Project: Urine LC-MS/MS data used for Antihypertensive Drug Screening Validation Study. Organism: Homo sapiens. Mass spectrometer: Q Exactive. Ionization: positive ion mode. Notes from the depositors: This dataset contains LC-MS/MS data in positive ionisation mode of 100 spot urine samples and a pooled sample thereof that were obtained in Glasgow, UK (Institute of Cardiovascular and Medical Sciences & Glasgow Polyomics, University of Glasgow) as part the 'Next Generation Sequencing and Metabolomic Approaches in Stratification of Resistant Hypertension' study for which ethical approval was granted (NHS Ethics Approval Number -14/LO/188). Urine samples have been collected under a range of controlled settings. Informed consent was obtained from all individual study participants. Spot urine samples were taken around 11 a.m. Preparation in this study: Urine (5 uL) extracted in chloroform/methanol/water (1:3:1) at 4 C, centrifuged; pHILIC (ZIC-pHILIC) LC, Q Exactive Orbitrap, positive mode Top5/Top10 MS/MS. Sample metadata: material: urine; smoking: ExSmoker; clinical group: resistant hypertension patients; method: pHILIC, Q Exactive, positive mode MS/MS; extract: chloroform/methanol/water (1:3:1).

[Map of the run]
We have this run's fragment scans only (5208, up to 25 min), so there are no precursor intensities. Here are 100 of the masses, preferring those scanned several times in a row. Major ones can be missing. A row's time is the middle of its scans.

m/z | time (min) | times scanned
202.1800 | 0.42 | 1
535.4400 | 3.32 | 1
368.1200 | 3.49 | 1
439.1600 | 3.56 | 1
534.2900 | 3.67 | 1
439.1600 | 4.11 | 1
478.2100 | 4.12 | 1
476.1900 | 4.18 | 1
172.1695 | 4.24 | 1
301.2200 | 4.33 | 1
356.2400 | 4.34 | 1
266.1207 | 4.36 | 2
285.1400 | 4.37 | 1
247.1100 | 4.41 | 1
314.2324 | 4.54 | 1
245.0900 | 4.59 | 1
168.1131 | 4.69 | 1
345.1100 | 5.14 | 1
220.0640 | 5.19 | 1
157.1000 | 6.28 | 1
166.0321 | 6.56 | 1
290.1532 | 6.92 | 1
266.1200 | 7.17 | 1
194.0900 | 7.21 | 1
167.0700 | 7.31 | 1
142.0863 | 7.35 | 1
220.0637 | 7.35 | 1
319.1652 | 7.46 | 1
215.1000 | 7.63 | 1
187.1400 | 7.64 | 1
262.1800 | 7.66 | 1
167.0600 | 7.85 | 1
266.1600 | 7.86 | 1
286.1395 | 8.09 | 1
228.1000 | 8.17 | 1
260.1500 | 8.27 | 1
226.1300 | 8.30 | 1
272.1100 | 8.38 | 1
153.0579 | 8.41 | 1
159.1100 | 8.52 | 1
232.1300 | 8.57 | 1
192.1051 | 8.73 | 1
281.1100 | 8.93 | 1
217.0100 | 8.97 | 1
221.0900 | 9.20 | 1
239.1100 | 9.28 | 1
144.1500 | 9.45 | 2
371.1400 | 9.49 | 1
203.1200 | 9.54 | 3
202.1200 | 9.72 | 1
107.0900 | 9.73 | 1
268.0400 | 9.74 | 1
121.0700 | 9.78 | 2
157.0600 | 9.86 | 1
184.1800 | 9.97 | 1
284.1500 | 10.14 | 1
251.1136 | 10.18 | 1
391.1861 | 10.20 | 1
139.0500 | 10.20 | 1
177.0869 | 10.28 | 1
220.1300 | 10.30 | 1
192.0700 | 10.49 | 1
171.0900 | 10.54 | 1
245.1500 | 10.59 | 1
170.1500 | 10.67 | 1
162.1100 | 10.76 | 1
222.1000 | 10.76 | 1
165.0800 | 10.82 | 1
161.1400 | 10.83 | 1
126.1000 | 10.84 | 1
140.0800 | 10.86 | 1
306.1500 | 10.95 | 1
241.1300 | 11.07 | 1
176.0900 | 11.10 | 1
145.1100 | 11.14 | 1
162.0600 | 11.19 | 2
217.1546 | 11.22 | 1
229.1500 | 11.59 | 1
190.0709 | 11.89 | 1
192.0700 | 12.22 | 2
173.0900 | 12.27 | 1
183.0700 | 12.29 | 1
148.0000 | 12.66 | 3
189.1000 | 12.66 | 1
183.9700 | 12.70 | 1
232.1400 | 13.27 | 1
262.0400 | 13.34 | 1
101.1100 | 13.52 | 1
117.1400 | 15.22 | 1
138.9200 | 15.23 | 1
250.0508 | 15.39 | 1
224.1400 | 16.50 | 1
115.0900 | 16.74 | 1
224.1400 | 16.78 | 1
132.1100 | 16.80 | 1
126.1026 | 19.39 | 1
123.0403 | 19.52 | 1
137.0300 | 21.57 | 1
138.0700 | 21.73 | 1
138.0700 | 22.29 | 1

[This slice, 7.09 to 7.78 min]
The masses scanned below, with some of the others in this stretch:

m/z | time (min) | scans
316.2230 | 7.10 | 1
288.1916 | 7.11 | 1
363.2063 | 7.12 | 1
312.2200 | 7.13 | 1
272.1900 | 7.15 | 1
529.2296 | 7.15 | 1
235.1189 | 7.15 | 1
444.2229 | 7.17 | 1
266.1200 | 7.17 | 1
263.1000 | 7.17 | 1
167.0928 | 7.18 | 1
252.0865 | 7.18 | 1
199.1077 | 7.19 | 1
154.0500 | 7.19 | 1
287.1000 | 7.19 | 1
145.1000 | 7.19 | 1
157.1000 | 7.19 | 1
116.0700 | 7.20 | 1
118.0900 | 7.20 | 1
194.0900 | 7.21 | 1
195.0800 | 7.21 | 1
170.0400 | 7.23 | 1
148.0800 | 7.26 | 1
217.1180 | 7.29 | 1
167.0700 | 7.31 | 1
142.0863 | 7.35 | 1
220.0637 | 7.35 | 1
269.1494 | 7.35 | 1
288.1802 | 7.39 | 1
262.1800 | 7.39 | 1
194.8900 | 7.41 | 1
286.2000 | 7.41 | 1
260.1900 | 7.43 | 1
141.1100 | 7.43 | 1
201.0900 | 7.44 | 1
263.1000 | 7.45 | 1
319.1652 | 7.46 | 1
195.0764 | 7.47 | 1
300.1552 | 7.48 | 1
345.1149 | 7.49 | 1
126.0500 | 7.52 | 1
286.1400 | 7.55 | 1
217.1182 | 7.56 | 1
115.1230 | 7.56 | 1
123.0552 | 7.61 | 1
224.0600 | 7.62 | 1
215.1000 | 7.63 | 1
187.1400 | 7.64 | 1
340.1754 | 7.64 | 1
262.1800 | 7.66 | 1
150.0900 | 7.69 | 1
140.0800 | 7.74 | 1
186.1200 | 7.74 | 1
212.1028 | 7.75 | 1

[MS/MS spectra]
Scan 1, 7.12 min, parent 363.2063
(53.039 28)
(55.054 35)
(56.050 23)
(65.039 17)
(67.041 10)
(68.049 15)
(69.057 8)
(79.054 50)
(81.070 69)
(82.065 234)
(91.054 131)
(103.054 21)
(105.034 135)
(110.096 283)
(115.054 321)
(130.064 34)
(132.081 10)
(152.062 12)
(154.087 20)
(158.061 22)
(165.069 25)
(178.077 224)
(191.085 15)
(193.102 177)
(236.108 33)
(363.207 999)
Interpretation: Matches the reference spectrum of Solifenacin. Formula C23H26N2O2, ion [M+H]+, structure O=C(OC1CN2CCC1CC2)N1CCc2ccccc2C1c1ccccc1.
Peaks:
53.039 C4H5+
55.054 C4H7+
56.050 C3H6N+
65.039 C5H5+
68.049 C4H6N+
79.054 C6H7+ (*c1ccccc1)
81.070 C6H9+
82.065 C5H8N+
91.054 C7H7+ benzyl/tropylium
103.054 C8H7+
105.034 C7H5O+
110.096 C7H12N+ (*C1CN2CCC1CC2)
115.054 C9H7+
130.064 C9H8N+
132.081 C9H10N+
158.061 C10H8NO+
178.077 C14H10+•
191.085 C15H11+
193.102 C15H13+
363.207 precursor

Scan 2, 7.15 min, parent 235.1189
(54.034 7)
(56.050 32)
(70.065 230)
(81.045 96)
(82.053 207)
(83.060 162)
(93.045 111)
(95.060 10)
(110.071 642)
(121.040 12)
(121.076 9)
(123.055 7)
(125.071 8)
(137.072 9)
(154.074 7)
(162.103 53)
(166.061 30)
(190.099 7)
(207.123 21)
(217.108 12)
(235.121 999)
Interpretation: Putatively Cyclo(his-pro) (C11H14N4O2, [M+H]+): O=C1NC(Cc2cnc[nH]2)C(=O)N2CCCC12.
Peaks:
54.034 C3H4N+
56.050 C3H6N+
70.065 C4H8N+ pyrrolinium (proline/pyrrolidine immonium)
81.045 C4H5N2+ (*Cc1cnc[nH]1)
83.060 C4H7N2+ (*Cc1cnc[nH]1)
93.045 C5H5N2+
95.060 C5H7N2+
110.071 C5H8N3+ histidine immonium
121.040 C6H5N2O+
121.076 C7H9N2+
123.055 C6H7N2O+
125.071 C6H9N2O+
137.072 C7H9N2O+ (C4H6N2O lost)
162.103 C9H12N3+ (C2H3NO2 lost)
166.061 C7H8N3O2+ (C4H7N lost)
217.108 C11H13N4O+ (H2O lost)
235.121 precursor

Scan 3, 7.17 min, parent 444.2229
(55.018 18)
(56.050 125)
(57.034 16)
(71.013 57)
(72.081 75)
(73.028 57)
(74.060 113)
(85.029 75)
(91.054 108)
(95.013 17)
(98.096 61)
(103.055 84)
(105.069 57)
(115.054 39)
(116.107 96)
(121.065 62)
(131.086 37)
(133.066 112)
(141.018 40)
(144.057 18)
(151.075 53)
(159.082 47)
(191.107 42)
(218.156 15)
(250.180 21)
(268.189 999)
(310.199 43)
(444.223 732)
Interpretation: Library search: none. No confident formula. Low-mass fragments fit 121.065 C8H9O+, 116.107 C6H14NO+, 103.055 C8H7+, 98.096 C6H12N+, 91.054 C7H7+, 85.029 C4H5O2+, 74.060 C3H8NO+, 73.028 C3H5O2+, 72.081 C4H10N+, 71.013 C3H3O2+.

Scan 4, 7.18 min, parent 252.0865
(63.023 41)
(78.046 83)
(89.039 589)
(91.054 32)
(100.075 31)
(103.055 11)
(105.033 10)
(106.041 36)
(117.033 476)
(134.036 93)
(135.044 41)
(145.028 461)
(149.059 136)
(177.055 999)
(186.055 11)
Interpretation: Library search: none. No confident formula. Low-mass fragments fit 117.033 C8H5O+, 89.039 C7H5+.

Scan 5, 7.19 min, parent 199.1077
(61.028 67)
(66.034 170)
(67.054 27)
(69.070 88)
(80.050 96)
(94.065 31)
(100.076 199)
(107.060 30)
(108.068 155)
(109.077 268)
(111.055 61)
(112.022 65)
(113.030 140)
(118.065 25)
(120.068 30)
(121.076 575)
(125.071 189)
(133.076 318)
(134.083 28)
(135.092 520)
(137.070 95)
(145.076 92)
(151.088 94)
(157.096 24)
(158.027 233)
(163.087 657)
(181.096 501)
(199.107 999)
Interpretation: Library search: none. No confident formula. Low-mass fragments fit 135.092 C8H11N2+, 133.076 C8H9N2+, 125.071 C6H9N2O+, 121.076 C7H9N2+, 111.055 C5H7N2O+, 100.076 C5H10NO+, 80.050 C5H6N+, 69.070 C5H9+, 66.034 C4H4N+, 61.028 C2H5O2+.

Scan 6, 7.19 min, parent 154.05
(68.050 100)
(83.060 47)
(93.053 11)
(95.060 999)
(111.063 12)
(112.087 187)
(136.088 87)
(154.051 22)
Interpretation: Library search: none. No confident formula. Low-mass fragments fit 68.050 C4H6N+.

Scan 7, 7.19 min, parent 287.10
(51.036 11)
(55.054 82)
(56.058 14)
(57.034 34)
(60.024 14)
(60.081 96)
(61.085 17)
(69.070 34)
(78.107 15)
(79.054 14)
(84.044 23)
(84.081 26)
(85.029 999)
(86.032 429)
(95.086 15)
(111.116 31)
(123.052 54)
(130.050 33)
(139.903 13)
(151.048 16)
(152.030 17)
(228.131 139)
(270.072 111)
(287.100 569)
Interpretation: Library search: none. No confident formula. Low-mass fragments fit 85.029 C4H5O2+, 60.081 C3H10N+, 55.054 C4H7+.

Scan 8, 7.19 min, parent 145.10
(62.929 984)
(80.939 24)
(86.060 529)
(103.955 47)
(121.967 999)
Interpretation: Likely inorganic or metal-containing ion.

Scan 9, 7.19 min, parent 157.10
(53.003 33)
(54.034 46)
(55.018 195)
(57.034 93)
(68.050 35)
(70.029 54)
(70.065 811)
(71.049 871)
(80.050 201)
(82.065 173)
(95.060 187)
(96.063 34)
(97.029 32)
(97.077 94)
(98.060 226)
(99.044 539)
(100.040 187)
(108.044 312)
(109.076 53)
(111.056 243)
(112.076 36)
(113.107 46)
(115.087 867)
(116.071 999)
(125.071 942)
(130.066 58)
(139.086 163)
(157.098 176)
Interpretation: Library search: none. No confident formula.

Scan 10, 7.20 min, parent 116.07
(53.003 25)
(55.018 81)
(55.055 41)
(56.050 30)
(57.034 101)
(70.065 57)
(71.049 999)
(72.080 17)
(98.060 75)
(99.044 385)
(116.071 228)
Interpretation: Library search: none. No confident formula. Low-mass fragments fit 99.044 C5H7O2+, 98.060 C5H8NO+, 71.049 C4H7O+, 70.065 C4H8N+, 57.034 C3H5O+, 55.018 C3H3O+.

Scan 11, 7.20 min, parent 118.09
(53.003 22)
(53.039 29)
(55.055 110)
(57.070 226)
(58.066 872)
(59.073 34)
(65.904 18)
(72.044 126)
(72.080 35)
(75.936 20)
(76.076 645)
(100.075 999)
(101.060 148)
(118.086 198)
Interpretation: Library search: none. No confident formula.

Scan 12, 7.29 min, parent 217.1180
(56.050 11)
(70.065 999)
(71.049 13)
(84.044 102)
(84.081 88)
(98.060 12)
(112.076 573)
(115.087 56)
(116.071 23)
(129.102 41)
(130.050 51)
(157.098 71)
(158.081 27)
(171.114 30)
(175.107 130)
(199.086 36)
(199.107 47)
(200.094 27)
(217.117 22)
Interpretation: 2,5-Bis(acetylamino)pentanoic acid, C9H16N2O4, [M+H]+, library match (level 2). SMILES CC(=O)NCCCC(NC(C)=O)C(=O)O.
Peaks:
70.065 C4H8N+
84.081 C5H10N+
98.060 C5H8NO+
112.076 C6H10NO+
115.087 C5H11N2O+
116.071 C5H10NO2+
129.102 C6H13N2O+ (C3H4O3 lost)
158.081 C7H12NO3+ (C2H5NO lost)
171.114 C8H15N2O2+ (CH2O2 lost)
175.107 C7H15N2O3+ (C2H2O lost)
199.107 C9H15N2O3+ (H2O lost)
217.117 precursor

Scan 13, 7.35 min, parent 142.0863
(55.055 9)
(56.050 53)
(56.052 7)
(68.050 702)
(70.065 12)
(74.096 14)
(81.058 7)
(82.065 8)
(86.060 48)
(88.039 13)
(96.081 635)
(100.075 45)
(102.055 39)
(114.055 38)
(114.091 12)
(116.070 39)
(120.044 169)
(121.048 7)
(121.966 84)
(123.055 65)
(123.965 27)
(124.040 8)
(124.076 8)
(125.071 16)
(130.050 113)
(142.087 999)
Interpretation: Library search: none. No confident formula. Low-mass fragments fit 114.055 C5H8NO2+, 102.055 C4H8NO2+, 100.075 C5H10NO+, 96.081 C6H10N+, 86.060 C4H8NO+, 68.050 C4H6N+.

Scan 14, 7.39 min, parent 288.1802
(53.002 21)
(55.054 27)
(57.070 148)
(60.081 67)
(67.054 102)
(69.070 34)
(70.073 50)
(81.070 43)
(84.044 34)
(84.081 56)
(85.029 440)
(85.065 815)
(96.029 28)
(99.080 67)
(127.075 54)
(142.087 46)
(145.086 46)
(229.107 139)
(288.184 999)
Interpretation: Fragments are those of a acylcarnitine. Mass fits CAR 7:1;O, C14H25NO5, as [M+H]+. Only the carbons, unsaturation and extra oxygens of the chain are known.
Peaks:
57.070 C4H9+
60.081 C3H10N+
67.054 C5H7+
69.070 C5H9+
81.070 C6H9+
84.044 C4H6NO+
84.081 C5H10N+
85.029 C4H5O2+
85.065 C5H9O+
99.080 C6H11O+
127.075 C7H11O2+
142.087 C7H12NO2+
145.086 C7H13O3+
229.107 C11H17O5+ (C3H9N lost)
288.184 precursor

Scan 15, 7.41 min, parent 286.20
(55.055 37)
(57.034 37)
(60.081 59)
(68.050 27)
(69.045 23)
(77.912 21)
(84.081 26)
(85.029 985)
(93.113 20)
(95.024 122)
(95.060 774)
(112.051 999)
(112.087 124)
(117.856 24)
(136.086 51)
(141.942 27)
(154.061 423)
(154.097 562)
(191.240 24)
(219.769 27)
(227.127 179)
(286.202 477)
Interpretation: CAR 8:1, C15H27NO4, [M+H]+; acylcarnitine by its class-specific fragments. Double-bond position and branching are not determined.
Peaks:
60.081 C3H10N+
85.029 C4H5O2+
227.127 C12H19O4+ (C3H9N lost)
286.202 precursor

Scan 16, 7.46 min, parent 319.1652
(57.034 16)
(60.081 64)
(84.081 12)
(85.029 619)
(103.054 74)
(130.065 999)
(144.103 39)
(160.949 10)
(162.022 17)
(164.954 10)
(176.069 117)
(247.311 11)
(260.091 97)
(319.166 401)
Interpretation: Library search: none. No confident formula. Low-mass fragments fit 130.065 C9H8N+, 103.054 C8H7+, 85.029 C4H5O2+, 60.081 C3H10N+.

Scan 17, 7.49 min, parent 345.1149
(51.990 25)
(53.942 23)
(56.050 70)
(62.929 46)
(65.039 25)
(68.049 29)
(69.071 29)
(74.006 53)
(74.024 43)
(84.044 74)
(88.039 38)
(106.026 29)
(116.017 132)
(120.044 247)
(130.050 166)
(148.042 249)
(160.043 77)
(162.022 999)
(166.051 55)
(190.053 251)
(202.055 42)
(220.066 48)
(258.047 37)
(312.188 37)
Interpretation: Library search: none. No confident formula. Low-mass fragments fit 130.050 C5H8NO3+, 84.044 C4H6NO+, 56.050 C3H6N+.

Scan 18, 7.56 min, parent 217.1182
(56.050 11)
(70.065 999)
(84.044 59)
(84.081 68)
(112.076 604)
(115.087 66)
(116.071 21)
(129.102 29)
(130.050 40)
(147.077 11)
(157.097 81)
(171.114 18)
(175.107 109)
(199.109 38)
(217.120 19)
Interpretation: Putatively 2,5-Bis(acetylamino)pentanoic acid (C9H16N2O4, [M+H]+): CC(=O)NCCCC(NC(C)=O)C(=O)O.
Peaks:
70.065 C4H8N+
84.081 C5H10N+
112.076 C6H10NO+
115.087 C5H11N2O+
116.071 C5H10NO2+
129.102 C6H13N2O+ (C3H4O3 lost)
157.097 C7H13N2O2+ (C2H4O2 lost)
171.114 C8H15N2O2+ (CH2O2 lost)
175.107 C7H15N2O3+ (C2H2O lost)
199.109 C9H15N2O3+ (H2O lost)
217.120 precursor

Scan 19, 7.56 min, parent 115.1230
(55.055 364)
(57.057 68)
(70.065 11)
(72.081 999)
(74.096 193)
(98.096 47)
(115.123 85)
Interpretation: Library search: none. No confident formula. Low-mass fragments fit 74.096 C4H12N+, 72.081 C4H10N+.

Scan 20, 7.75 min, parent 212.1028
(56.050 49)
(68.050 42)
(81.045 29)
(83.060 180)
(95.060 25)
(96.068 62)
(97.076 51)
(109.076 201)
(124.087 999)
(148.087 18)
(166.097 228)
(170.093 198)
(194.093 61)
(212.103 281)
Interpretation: Formula C9H13N3O3, ion [M+H]+. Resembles N-Acetyl-3-methylhistidine (CC(=O)NC(Cc1cncn1C)C(=O)O) but not peak for peak; possibly an isomer.
Peaks:
83.060 C4H7N2+
95.060 C5H7N2+
97.076 C5H9N2+
109.076 C6H9N2+
124.087 C6H10N3+ (C3H4O3 lost)
148.087 C8H10N3+ (CH2O2 + H2O lost)
166.097 C8H12N3O+ (CH2O2 lost)
170.093 C7H12N3O2+ (C2H2O lost)
194.093 C9H12N3O2+ (H2O lost)
212.103 precursor

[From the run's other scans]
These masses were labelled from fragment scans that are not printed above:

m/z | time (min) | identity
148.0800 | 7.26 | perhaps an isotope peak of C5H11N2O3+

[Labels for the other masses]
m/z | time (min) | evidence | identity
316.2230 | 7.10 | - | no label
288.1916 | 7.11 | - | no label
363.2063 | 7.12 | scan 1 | putatively Solifenacin, C23H26N2O2 [M+H]+
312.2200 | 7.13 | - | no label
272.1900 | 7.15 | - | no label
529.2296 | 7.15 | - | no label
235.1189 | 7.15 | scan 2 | putatively Cyclo(his-pro), C11H14N4O2 [M+H]+
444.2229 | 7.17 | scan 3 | no label
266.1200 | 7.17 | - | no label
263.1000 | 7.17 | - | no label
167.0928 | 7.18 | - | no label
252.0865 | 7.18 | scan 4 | no label
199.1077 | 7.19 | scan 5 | no label
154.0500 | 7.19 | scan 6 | no label
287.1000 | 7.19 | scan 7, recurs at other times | no label (perhaps background, or a peak's tail)
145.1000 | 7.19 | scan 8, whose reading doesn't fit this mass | no label
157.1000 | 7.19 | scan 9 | no label
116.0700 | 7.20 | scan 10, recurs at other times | no label (perhaps background, or a peak's tail)
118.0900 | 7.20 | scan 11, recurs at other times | no label (perhaps background, or a peak's tail)
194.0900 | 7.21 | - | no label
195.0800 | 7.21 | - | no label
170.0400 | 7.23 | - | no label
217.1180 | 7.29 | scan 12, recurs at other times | putatively 2,5-Bis(acetylamino)pentanoic acid, C9H16N2O4 [M+H]+ (perhaps background, or a peak's tail)
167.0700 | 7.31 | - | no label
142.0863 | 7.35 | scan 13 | no label
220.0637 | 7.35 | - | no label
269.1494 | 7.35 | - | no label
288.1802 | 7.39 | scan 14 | CAR 7:1;O, C14H25NO5 [M+H]+
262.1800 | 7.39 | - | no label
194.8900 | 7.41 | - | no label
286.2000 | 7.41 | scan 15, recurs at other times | CAR 8:1, C15H27NO4 [M+H]+ (perhaps background, or a peak's tail)
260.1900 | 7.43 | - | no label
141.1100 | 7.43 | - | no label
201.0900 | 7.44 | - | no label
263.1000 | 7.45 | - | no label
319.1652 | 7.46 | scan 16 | no label
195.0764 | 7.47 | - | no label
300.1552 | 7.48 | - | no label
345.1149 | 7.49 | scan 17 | no label
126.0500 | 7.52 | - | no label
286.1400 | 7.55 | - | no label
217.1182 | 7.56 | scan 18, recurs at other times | putatively 2,5-Bis(acetylamino)pentanoic acid, C9H16N2O4 [M+H]+ (perhaps background, or a peak's tail)
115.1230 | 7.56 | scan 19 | no label
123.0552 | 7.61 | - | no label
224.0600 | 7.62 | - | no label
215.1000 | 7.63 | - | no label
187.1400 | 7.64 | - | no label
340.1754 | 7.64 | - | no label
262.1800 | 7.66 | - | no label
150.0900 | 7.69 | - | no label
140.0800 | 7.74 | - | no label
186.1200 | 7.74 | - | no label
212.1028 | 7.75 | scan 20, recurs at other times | tentatively N-Acetyl-3-methylhistidine or an isomer, C9H13N3O3 [M+H]+ (perhaps background, or a peak's tail)